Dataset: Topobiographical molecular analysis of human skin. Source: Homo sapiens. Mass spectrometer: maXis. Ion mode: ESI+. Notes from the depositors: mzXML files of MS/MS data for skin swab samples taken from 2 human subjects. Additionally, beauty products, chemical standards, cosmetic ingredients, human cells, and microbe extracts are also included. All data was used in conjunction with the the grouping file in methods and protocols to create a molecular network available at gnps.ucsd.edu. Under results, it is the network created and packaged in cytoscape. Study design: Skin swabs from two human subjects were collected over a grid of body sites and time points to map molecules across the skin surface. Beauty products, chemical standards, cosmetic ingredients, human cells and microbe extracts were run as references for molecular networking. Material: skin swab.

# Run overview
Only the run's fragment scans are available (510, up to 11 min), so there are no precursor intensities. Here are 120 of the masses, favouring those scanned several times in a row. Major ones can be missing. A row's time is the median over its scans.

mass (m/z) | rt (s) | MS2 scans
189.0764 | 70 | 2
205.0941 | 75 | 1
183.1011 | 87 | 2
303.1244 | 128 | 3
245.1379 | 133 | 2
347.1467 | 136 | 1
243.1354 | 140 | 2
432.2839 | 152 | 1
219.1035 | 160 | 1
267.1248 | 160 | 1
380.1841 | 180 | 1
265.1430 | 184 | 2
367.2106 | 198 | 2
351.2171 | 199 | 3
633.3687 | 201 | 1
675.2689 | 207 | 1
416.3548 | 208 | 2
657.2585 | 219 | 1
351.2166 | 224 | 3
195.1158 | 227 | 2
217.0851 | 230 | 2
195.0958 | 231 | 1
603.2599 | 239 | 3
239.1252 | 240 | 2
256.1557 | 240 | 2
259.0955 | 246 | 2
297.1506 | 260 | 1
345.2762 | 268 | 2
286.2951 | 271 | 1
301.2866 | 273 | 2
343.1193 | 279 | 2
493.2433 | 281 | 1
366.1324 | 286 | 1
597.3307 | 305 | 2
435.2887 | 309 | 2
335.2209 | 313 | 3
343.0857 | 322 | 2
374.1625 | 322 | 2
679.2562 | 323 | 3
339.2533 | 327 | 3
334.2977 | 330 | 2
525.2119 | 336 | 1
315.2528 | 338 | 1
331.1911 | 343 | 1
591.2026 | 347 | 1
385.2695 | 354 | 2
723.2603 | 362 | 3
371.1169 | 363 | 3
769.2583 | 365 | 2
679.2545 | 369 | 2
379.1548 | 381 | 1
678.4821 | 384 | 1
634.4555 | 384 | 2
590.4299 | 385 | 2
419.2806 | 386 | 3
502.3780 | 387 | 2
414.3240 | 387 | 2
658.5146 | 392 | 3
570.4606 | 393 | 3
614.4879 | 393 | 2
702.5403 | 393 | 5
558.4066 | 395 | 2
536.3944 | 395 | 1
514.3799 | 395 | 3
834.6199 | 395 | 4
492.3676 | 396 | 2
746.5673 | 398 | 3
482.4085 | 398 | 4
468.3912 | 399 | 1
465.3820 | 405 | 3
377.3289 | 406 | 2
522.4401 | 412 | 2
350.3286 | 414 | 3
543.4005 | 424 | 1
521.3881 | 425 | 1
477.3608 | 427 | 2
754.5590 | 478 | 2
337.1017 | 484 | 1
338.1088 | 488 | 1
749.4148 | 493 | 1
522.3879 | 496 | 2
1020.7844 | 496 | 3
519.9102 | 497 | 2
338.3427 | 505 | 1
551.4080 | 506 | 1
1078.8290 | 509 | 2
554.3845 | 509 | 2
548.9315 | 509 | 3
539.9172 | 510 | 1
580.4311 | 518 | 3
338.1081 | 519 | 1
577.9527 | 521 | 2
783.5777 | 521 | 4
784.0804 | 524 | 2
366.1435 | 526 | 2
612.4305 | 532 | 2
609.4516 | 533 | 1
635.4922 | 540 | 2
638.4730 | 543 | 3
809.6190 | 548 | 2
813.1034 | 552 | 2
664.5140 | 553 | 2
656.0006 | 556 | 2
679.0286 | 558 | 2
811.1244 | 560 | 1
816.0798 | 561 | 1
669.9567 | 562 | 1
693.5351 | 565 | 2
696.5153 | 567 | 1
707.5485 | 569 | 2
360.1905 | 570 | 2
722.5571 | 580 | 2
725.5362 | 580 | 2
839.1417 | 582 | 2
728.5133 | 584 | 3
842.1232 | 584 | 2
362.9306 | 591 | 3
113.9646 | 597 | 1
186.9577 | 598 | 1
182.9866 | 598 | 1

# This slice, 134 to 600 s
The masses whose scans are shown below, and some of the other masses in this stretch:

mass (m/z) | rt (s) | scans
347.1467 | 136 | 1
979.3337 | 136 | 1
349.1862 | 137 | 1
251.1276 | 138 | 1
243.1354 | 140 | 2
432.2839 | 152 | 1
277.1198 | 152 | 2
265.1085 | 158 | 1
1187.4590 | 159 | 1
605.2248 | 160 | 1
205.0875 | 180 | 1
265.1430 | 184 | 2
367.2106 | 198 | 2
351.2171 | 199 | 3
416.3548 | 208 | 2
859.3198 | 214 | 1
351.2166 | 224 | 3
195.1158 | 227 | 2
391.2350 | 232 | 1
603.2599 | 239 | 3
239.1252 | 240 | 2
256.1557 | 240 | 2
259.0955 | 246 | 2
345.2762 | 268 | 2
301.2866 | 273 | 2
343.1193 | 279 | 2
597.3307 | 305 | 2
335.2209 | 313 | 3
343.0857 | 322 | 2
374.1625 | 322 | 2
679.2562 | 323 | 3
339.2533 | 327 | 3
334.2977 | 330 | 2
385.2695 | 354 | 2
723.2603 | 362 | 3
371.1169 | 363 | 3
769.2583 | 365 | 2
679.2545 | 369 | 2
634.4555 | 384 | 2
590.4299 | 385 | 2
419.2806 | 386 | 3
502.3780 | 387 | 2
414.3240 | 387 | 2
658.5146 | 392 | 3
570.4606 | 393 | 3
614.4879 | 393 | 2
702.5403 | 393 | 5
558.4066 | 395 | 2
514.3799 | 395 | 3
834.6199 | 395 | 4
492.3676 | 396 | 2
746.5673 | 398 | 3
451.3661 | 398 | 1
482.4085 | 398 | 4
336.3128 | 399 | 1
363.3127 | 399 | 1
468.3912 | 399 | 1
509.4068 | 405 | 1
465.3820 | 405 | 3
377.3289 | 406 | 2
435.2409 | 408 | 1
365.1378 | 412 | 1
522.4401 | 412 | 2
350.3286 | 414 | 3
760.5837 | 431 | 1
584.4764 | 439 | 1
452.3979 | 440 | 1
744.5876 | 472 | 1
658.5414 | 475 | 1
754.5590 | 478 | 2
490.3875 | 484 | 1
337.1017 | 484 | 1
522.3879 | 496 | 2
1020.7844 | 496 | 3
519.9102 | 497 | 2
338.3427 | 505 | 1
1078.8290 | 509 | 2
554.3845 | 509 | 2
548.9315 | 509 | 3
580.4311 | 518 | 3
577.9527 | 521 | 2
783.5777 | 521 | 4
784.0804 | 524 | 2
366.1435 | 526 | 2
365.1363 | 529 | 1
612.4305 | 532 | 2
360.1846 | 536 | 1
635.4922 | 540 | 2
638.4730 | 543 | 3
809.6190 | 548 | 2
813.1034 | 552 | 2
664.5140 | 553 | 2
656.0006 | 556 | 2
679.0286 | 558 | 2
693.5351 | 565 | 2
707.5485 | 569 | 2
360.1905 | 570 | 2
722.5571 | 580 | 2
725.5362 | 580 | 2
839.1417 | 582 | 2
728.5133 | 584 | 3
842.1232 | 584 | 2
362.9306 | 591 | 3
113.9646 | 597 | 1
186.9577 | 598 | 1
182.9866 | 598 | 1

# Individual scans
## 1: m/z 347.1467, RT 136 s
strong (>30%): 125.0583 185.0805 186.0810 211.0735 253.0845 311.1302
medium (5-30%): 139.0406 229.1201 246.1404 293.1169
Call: Best ion formula, uncertain: C19H23O6+. This scan alone may not settle the call.
Peak assignments:
- m/z 125.0583 C7H9O2+
- m/z 185.0805 C9H13O4+
- m/z 211.0735 C14H11O2+
- m/z 229.1201 C15H17O2+
- m/z 253.0845 C16H13O3+
- m/z 293.1169 C19H17O3+ (loss of 3 H2O)

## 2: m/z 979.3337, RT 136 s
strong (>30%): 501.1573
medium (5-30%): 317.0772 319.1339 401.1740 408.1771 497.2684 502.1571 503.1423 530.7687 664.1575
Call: Best ion formula, uncertain: C40H60NaO26+. This scan alone may not settle the call.
Structure candidates for C20H30O13 [2M+Na]+, most likely first:
- Kelampayoside A, COc1cc(OC2OC(COC3OCC(O)(CO)C3O)C(O)C(O)C2O)cc(OC)c1OC 0.15
- other 0.85

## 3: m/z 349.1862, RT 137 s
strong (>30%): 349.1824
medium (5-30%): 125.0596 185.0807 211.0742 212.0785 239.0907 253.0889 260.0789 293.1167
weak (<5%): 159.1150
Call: Best ion formula, uncertain: C14H30NaO8+. Another ion of the same compound would help confirm this.

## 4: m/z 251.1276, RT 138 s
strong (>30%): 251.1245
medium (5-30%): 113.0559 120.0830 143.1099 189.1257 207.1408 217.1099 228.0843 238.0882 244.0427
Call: Best ion formula, uncertain: C12H20NaO4+. This scan alone may not settle the call.

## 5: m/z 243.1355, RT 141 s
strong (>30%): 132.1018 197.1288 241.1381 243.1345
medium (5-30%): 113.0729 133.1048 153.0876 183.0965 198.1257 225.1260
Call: Ion C11H19N2O4+, likely [M+H]+ of C11H18N2O4; structure open. Likely class: Carboxylic acids and derivatives.
Peak assignments:
- m/z 132.1018 C6H14NO2+
- m/z 153.0876 C4H13N2O4+ (loss of C7H6)
- m/z 197.1288 C10H17N2O2+ (loss of CH2O2)
- m/z 243.1345 C11H19N2O4+ (precursor)
Structure candidates for C11H18N2O4 [M+H]+, most likely first:
- Pyroglutamylleucine, CC(C)CC(NC(=O)C1CCC(=O)N1)C(=O)O 0.33
- PyroglutamylIsoleucine, CCC(C)C(NC(=O)C1CCC(=O)N1)C(=O)O 0.14
- 2-[(5-oxopyrrolidine-2-carbonyl)amino]hexanoic acid, CCCCC(NC(=O)C1CCC(=O)N1)C(=O)O 0.04
- other 0.49

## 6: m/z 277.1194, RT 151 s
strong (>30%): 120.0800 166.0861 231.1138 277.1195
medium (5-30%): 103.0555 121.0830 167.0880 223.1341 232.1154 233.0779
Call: Ion C14H17N2O4+, likely [M+H]+ of C14H16N2O4; structure open.
Peak assignments:
- m/z 103.0555 C8H7+
- m/z 120.0800 C8H10N+
- m/z 166.0861 C9H12NO2+
- m/z 231.1138 C13H15N2O2+ (loss of CH2O2)
- m/z 233.0779 C13H13O4+ (loss of CH4N2)
- m/z 277.1195 C14H17N2O4+ (precursor)

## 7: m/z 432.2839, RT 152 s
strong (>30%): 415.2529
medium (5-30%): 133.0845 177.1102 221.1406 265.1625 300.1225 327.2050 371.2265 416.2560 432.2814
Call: Tentatively Nonaethylene glycol, OCCOCCOCCOCCOCCOCCOCCOCCOCCO (C18H38O10, [M+NH4]+). This scan alone may not settle the call.
Peak assignments:
- m/z 133.0845 C6H13O3+
- m/z 177.1102 C8H17O4+
- m/z 371.2265 C16H35O9+ (loss of C2H7NO)
- m/z 415.2529 C18H39O10+ (loss of NH3)
- m/z 432.2814 C18H42NO10+ (precursor)
Structure candidates for C18H38O10 [M+NH4]+, most likely first:
- Nonaethylene glycol, OCCOCCOCCOCCOCCOCCOCCOCCOCCO 0.56
- other 0.44

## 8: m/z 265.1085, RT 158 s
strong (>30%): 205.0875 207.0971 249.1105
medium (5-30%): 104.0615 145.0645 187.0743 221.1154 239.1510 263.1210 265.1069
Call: Best ion formula, uncertain: C14H17O5+. This scan alone may not settle the call.

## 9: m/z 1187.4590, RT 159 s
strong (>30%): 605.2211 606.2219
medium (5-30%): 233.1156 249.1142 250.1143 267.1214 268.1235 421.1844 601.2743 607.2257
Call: Ion formula C56H76NaO26+; adduct and structure open. Another ion of the same compound would help confirm this. Some main peaks are unassigned, so the spectrum may be mixed.

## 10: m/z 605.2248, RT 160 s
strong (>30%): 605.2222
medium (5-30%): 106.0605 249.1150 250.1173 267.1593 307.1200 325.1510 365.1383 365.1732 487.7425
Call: [M+Na]+ of C28H38O13; a weak lead is Lyoniresinol 9'-glucoside, COc1cc(C2c3c(cc(OC)c(O)c3OC)CC(CO)C2COC2OC(CO)C(O)C(O)C2O)cc(OC)c1O or something close to it. This scan alone may not settle the call.
Peak assignments:
- m/z 267.1593 C15H23O4+
- m/z 605.2222 C28H38NaO13+ (precursor)

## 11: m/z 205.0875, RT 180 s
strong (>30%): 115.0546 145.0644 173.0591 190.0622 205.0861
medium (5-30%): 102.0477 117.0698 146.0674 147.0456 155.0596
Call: Ion C12H13O3+, likely [M+H]+ of C12H12O3; structure open. Likely class: Naphthalenes.
Peak assignments:
- m/z 115.0546 C9H7+ (loss of C3H6O3)
- m/z 117.0698 C9H9+ (loss of C3H4O3)
- m/z 145.0644 C10H9O+ (loss of C2H4O2)
- m/z 173.0591 C11H9O2+ (loss of CH4O)
- m/z 205.0861 C12H13O3+ (precursor)

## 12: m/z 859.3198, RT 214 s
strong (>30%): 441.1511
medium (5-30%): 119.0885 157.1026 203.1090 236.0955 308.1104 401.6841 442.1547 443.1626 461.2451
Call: Best ion formula, uncertain: C44H52NaO16+. Another ion of the same compound would help confirm this.

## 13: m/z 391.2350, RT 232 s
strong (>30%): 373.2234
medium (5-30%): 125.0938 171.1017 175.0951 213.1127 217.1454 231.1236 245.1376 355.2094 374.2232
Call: Best ion formula, uncertain: C19H35O8+.
Peak assignments:
- m/z 125.0938 C8H13O+
- m/z 171.1017 C9H15O3+
- m/z 175.0951 C8H15O4+
- m/z 213.1127 C11H17O4+
- m/z 231.1236 C11H19O5+
- m/z 245.1376 C12H21O5+
- m/z 355.2094 C19H31O6+ (loss of 2 H2O)
- m/z 373.2234 C19H33O7+ (loss of H2O)

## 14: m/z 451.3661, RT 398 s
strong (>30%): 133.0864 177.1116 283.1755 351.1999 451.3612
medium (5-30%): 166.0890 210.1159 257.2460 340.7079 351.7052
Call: Ion C24H51O7+, likely [M+H]+ of C24H50O7; structure open. Likely class: Organooxygen compounds.
Peak assignments:
- m/z 257.2460 C16H33O2+
- m/z 283.1755 C12H27O7+
- m/z 451.3612 C24H51O7+ (precursor)
Structure candidates for C24H50O7 [M+H]+, most likely first:
- Hexaethylene glycol monododecyl ether, CCCCCCCCCCCCOCCOCCOCCOCCOCCOCCO 0.38
- CCCCCCCCCCCCC(O)COCCOCCOCCOCCOCCO 0.06
- CCCCCCCCOCCOCCOCCOCCOCCOCCCCCCO 0.04
- CCCCCCCC(CCCC)OCCOCCOCCOCCOCCOCCO 0.04
- other 0.48

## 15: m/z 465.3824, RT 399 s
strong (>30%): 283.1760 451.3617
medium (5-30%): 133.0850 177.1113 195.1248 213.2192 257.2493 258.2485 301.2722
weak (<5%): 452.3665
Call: Best ion formula, uncertain: C25H53O7+. This scan alone may not settle the call.
Peak assignments:
- m/z 213.2192 C14H29O+
- m/z 283.1760 C12H27O7+
- m/z 301.2722 C18H37O3+
- m/z 451.3617 C24H51O7+ (loss of CH2)
Structure candidates for C25H52O7 [M+H]+, most likely first:
- CCCCCCCCCCCCCOCCOCCOCCOCCOCCOCCO 0.19
- CCCCCCCCC(CCCC)OCCOCCOCCOCCOCCOCCO 0.05
- CCCCCCCC(CCCCC)OCCOCCOCCOCCOCCOCCO 0.04
- CCCCCCC(CCCCC)COCCOCCOCCOCCOCCOCCO 0.03
- CC(C)CCCCCCCCCCOCCOCCOCCOCCOCCOCCO 0.03
- other 0.66

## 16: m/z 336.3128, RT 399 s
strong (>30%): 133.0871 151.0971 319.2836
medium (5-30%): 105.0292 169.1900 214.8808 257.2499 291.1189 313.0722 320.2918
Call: [M+NH4]+ of C18H38O4; a weak lead is Triethylene Glycol Monododecyl Ether, CCCCCCCCCCCCOCCOCCOCCO or something close to it. This scan alone may not settle the call.
Peak assignments:
- m/z 151.0971 C6H15O4+
- m/z 319.2836 C18H39O4+ (loss of NH3)

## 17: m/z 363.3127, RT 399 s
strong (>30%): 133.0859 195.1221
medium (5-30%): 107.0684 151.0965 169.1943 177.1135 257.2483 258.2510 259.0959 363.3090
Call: [M+H]+ of C20H42O5; a weak lead is 3,6,9,12-Tetraoxatetracosan-1-ol, CCCCCCCCCCCCOCCOCCOCCOCCO or something close to it. Likely class: Organooxygen compounds.
Peak assignments:
- m/z 107.0684 C4H11O3+
- m/z 151.0965 C6H15O4+
- m/z 169.1943 C12H25+
- m/z 195.1221 C8H19O5+
- m/z 257.2483 C16H33O2+
- m/z 363.3090 C20H43O5+ (precursor)

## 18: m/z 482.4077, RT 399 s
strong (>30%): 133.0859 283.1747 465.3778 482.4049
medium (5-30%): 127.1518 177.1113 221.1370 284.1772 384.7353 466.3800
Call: Ion C25H56NO7+, likely [M+NH4]+ of C25H52O7; structure open. Likely class: Organooxygen compounds.
Peak assignments:
- m/z 283.1747 C12H27O7+
- m/z 465.3778 C25H53O7+ (loss of NH3)
- m/z 482.4049 C25H56NO7+ (precursor)
Structure candidates for C25H52O7 [M+NH4]+, most likely first:
- CCCCCCCCCCCCCOCCOCCOCCOCCOCCOCCO 0.33
- CC(C)CCCCCCCCCCOCCOCCOCCOCCOCCOCCO 0.15
- other 0.52

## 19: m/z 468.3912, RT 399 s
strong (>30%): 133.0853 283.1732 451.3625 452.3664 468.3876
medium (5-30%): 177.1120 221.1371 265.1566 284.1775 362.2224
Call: Appears at about the same time as scan 14, and together they fit one molecule, C24H50O7, as [M+H]+ there and [M+NH4]+ here. The ion is then C24H54NO7+.
Peak assignments:
- m/z 283.1732 C12H27O7+
- m/z 451.3625 C24H51O7+ (loss of NH3)
- m/z 468.3876 C24H54NO7+ (precursor)
Structure candidates for C24H50O7 [M+NH4]+, most likely first:
- Hexaethylene glycol monododecyl ether, CCCCCCCCCCCCOCCOCCOCCOCCOCCOCCO 0.48
- other 0.52

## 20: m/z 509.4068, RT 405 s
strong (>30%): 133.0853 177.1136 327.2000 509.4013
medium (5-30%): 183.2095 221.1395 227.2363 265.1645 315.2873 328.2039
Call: Ion C27H57O8+, likely [M+H]+ of C27H56O8; structure open. This scan alone may not settle the call.
Peak assignments:
- m/z 183.2095 C13H27+
- m/z 227.2363 C15H31O+
- m/z 265.1645 C12H25O6+
- m/z 315.2873 C19H39O3+
- m/z 327.2000 C14H31O8+
- m/z 509.4013 C27H57O8+ (precursor)
Structure candidates for C27H56O8 [M+H]+, most likely first:
- CCCCCCCCCCCCCOCCOCCOCCOCCOCCOCCOCCO 0.22
- CC(C)CCCCCCCCCCOCCOCCOCCOCCOCCOCCOCCO 0.09
- other 0.69

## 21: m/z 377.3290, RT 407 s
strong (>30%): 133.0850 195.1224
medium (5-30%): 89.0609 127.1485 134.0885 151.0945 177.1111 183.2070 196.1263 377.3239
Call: [M+H]+ of C21H44O5; a weak lead is 2-[2-[2-(2-tridecoxyethoxy)ethoxy]ethoxy]ethanol, CCCCCCCCCCCCCOCCOCCOCCOCCO or something close to it.
Peak assignments:
- m/z 127.1485 C9H19+
- m/z 151.0945 C6H15O4+
- m/z 195.1224 C8H19O5+
- m/z 377.3239 C21H45O5+ (precursor)

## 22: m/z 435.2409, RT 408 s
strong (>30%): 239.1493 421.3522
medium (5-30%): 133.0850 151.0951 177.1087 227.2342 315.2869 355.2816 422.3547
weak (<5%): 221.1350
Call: Best ion formula, uncertain: C19H40NaO7S+. This scan alone may not settle the call. Some main peaks are unassigned, so the spectrum may be mixed.

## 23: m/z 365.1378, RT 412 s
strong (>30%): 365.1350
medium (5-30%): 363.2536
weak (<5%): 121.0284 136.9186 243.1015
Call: Best ion formula, uncertain: C20H22NaO5+. Another ion of the same compound would help confirm this.

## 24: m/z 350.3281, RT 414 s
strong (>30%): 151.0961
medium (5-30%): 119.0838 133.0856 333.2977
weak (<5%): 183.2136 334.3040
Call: [M+NH4]+ of C19H40O4; a weak lead is 2-[2-(2-tridecoxyethoxy)ethoxy]ethanol, CCCCCCCCCCCCCOCCOCCOCCO or something close to it. Likely class: Organooxygen compounds.
Peak assignments:
- m/z 119.0838 C9H11+
- m/z 151.0961 C6H15O4+
- m/z 333.2977 C19H41O4+ (loss of NH3)
Structure candidates for C19H40O4 [M+NH4]+, most likely first:
- 2-[2-(2-tridecoxyethoxy)ethoxy]ethanol, CCCCCCCCCCCCCOCCOCCOCCO 0.22
- other 0.78

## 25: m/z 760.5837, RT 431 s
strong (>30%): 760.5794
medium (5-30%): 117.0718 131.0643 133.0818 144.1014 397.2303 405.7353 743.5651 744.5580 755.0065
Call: Best ion formula, uncertain: C38H82NO13+. This scan alone may not settle the call.

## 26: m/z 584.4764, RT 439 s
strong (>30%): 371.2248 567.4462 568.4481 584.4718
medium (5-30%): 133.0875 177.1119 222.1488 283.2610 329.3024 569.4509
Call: Ion formula C30H66NO9+; adduct and structure open. Likely class: Organooxygen compounds. This scan alone may not settle the call.
Peak assignments:
- m/z 177.1119 C8H17O4+
- m/z 222.1488 C13H20NO2+
- m/z 283.2610 C18H35O2+
- m/z 371.2248 C16H35O9+
- m/z 567.4462 C30H63O9+ (loss of NH3)
- m/z 584.4718 C30H66NO9+ (precursor)

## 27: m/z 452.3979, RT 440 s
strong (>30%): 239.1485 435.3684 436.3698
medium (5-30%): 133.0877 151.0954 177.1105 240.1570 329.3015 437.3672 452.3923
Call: Ion C24H54NO6+, likely [M+NH4]+ of C24H50O6; structure open. This scan alone may not settle the call.
Peak assignments:
- m/z 151.0954 C6H15O4+
- m/z 239.1485 C10H23O6+
- m/z 435.3684 C24H51O6+ (loss of NH3)
- m/z 452.3923 C24H54NO6+ (precursor)
Structure candidates for C24H50O6 [M+NH4]+, most likely first:
- CCCCCCCCCCCCCCOCCOCCOCCOCCOCCO 0.38
- other 0.62

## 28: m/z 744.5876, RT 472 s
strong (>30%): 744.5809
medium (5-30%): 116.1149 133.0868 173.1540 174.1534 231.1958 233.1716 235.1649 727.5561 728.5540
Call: Best ion formula, uncertain: C38H82NO12+. This scan alone may not settle the call.
Peak assignments:
- m/z 133.0868 C6H13O3+
- m/z 173.1540 C10H21O2+
- m/z 231.1958 C13H27O3+
- m/z 233.1716 C12H25O4+
- m/z 727.5561 C38H79O12+ (loss of NH3)
- m/z 728.5540 C37H78NO12+ (loss of CH4)
- m/z 744.5809 C38H82NO12+ (precursor)

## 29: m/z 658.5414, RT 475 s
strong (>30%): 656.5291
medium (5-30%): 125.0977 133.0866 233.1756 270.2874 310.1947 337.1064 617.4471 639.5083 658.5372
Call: Best ion formula, uncertain: C34H74NO10+. The selected precursor is its M+2 isotope peak.

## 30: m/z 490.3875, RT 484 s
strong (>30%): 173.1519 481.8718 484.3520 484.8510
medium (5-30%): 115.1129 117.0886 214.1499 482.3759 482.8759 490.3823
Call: Best ion formula, uncertain: C30H52NO4+. This scan alone may not settle the call. Some main peaks are unassigned, so the spectrum may be mixed.

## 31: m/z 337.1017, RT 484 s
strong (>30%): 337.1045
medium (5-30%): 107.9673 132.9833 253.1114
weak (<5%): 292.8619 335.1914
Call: Ion formula C18H18NaO5+; adduct and structure open. Another ion of the same compound would help confirm this.

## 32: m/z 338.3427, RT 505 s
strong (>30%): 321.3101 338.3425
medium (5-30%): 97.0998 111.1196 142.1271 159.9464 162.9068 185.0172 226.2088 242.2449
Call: A weak lead: FA 22:1 amide, C22H43NO, [M+H]+.
Peak assignments:
- m/z 97.0998 C7H13+
- m/z 242.2449 C15H32NO+ (loss of C7H12)
- m/z 321.3101 C22H41O+ (loss of NH3)
- m/z 338.3425 C22H44NO+ (precursor)

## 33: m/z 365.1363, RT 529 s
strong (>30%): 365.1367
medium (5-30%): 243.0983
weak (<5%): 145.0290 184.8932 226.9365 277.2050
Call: Best ion formula, uncertain: C20H22NaO5+.
Peak assignments:
- m/z 145.0290 C9H5O2+
- m/z 365.1367 C20H22NaO5+ (precursor)

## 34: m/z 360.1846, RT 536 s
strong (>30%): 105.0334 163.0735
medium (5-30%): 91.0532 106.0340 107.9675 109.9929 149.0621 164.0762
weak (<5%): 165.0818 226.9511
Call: [M+NH4]+ of C20H22O5; probably Di(propylene glycol) dibenzoate, CC(COCC(C)OC(=O)c1ccccc1)OC(=O)c1ccccc1 or a near isomer. Likely class: Benzene and substituted derivatives.
Peak assignments:
- m/z 91.0532 C7H7+
- m/z 105.0334 C7H5O+
- m/z 163.0735 C10H11O2+
Structure candidates for C20H22O5 [M+NH4]+, most likely first:
- Di(propylene glycol) dibenzoate, CC(COCC(C)OC(=O)c1ccccc1)OC(=O)c1ccccc1 0.34
- 2-(2-benzoyloxypropoxy)propyl benzoate, CC(COC(=O)c1ccccc1)OCC(C)OC(=O)c1ccccc1 0.14
- 2-(1-benzoyloxypropan-2-yloxy)propyl benzoate, CC(COC(=O)c1ccccc1)OC(C)COC(=O)c1ccccc1 0.06
- 3-(3-benzoyloxypropoxy)propyl benzoate, O=C(OCCCOCCCOC(=O)c1ccccc1)c1ccccc1 0.04
- other 0.42

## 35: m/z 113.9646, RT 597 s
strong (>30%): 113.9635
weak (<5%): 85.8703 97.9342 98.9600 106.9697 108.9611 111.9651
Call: Likely inorganic or metal-containing ion. This scan alone may not settle the call.

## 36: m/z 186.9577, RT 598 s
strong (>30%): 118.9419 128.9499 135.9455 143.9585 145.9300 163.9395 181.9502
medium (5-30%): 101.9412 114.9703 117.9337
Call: Likely inorganic or metal-containing ion. This scan alone may not settle the call.

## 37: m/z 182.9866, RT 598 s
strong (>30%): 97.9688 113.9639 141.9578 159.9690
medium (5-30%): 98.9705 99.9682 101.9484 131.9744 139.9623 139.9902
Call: Likely inorganic or metal-containing ion.

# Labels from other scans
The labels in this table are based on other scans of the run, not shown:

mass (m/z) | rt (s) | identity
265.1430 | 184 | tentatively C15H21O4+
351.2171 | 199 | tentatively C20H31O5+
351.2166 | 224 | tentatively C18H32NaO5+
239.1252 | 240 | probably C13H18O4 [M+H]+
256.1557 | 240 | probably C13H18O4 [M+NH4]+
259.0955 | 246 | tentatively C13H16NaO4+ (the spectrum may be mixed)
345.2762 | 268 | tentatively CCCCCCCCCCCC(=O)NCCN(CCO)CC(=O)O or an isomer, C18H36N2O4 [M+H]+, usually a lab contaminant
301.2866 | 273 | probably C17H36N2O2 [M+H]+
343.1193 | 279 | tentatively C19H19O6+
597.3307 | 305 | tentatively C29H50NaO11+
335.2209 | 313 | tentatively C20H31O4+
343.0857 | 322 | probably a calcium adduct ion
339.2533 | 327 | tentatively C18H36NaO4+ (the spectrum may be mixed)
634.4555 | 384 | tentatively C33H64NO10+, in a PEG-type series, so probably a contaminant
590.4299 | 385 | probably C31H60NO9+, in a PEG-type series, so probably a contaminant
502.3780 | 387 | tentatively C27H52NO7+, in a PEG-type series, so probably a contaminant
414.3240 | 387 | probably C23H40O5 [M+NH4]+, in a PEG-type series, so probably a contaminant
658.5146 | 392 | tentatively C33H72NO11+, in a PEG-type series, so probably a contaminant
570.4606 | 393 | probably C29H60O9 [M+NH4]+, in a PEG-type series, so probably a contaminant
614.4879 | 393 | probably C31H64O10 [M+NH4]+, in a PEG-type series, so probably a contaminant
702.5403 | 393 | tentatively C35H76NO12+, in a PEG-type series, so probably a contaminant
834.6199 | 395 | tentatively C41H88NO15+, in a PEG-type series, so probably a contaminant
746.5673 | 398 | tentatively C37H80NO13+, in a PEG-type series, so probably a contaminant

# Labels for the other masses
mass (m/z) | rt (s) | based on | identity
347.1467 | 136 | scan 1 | tentatively C19H23O6+
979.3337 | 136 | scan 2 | tentatively C40H60NaO26+
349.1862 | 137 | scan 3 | tentatively C14H30NaO8+
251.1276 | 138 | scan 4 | tentatively C12H20NaO4+
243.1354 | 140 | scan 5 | probably C11H18N2O4 [M+H]+
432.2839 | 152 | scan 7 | tentatively Nonaethylene glycol, C18H38O10 [M+NH4]+, usually a lab contaminant
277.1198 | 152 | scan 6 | probably C14H16N2O4 [M+H]+
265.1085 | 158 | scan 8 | tentatively C14H17O5+
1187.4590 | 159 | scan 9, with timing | probably [2M+Na]+ of the molecule that gives 605.2248 (tentatively Lyoniresinol 9'-glucoside or an isomer)
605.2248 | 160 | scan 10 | tentatively Lyoniresinol 9'-glucoside or an isomer, C28H38O13 [M+Na]+
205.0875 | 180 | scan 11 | probably C12H12O3 [M+H]+
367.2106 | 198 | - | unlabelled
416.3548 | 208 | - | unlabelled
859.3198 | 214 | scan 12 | tentatively C44H52NaO16+
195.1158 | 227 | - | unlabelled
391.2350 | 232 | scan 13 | tentatively C19H35O8+
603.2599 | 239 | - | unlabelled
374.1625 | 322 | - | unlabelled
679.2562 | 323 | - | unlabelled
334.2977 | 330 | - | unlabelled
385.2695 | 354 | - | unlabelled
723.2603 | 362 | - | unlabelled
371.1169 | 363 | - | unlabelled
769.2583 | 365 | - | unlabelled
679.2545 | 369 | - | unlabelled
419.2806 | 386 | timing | probably [M+Na]+ of the molecule that gives 414.3240 (C23H40O5), in a PEG-type series, so probably a contaminant
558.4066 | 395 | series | likely an ethoxylated polymer, one of a series 44.026 Da apart in neutral mass
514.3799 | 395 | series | likely an ethoxylated polymer, one of a series 44.026 Da apart in neutral mass
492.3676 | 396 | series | likely an ethoxylated polymer, one of a series 44.026 Da apart in neutral mass
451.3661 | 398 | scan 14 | probably C24H50O7 [M+H]+
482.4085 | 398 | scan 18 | probably C25H52O7 [M+NH4]+, in a PEG-type series, so probably a contaminant
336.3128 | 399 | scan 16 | tentatively Triethylene Glycol Monododecyl Ether or an isomer, C18H38O4 [M+NH4]+, usually a lab contaminant
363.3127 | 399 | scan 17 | tentatively 3,6,9,12-Tetraoxatetracosan-1-ol or an isomer, C20H42O5 [M+H]+, usually a lab contaminant
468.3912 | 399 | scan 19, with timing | probably [M+NH4]+ of the molecule that gives 451.3661 (C24H50O7)
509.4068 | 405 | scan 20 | probably C27H56O8 [M+H]+
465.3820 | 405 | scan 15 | tentatively C25H53O7+
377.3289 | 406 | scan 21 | tentatively 2-[2-[2-(2-tridecoxyethoxy)ethoxy]ethoxy]ethanol or an isomer, C21H44O5 [M+H]+, usually a lab contaminant
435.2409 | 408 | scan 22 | tentatively C19H40NaO7S+ (the spectrum may be mixed)
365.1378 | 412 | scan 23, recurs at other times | tentatively C20H22NaO5+ (perhaps background, or a peak's tail)
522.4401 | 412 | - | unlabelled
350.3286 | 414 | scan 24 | tentatively 2-[2-(2-tridecoxyethoxy)ethoxy]ethanol or an isomer, C19H40O4 [M+NH4]+, usually a lab contaminant
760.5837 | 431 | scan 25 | tentatively C38H82NO13+
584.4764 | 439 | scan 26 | probably C30H66NO9+
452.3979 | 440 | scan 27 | probably C24H50O6 [M+NH4]+
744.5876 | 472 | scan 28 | tentatively C38H82NO12+
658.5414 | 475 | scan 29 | perhaps an isotope peak of C34H74NO10+
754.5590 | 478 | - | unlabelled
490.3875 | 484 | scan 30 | tentatively C30H52NO4+ (the spectrum may be mixed)
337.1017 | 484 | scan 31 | probably C18H18NaO5+
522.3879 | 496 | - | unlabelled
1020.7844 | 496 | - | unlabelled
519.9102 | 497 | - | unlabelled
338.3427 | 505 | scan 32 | tentatively FA 22:1 amide, C22H43NO [M+H]+, usually a lab contaminant
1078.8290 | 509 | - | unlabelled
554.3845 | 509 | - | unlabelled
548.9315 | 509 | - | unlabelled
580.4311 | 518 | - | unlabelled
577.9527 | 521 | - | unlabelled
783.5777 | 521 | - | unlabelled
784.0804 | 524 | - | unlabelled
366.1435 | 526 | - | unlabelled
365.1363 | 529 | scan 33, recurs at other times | tentatively C20H22NaO5+ (perhaps background, or a peak's tail)
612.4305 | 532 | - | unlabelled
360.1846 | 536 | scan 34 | likely Di(propylene glycol) dibenzoate or an isomer, C20H22O5 [M+NH4]+, usually a lab contaminant
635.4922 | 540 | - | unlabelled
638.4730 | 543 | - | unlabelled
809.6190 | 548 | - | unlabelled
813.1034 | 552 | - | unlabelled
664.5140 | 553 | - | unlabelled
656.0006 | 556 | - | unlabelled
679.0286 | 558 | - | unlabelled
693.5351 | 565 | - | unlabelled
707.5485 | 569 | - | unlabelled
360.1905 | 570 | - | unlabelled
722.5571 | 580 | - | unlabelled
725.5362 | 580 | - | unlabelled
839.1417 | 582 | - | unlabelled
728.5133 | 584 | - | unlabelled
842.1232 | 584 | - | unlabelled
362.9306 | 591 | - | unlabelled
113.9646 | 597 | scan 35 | probably an inorganic or metal-containing ion
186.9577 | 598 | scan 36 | probably an inorganic or metal-containing ion
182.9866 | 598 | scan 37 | probably an inorganic or metal-containing ion

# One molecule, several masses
- At 160 s, 2 masses probably come from one molecule, tentatively Lyoniresinol 9'-glucoside or an isomer (C28H38O13): 605.2248 [M+Na]+ and 1187.4590 [2M+Na]+.
- At 387 s, 2 masses probably come from one molecule, C23H40O5, in a PEG-type series, so probably a contaminant: 414.3240 [M+NH4]+ and 419.2806 [M+Na]+.
- At 398 s, 2 masses probably come from one molecule, C24H50O7: 451.3661 [M+H]+ and 468.3912 [M+NH4]+.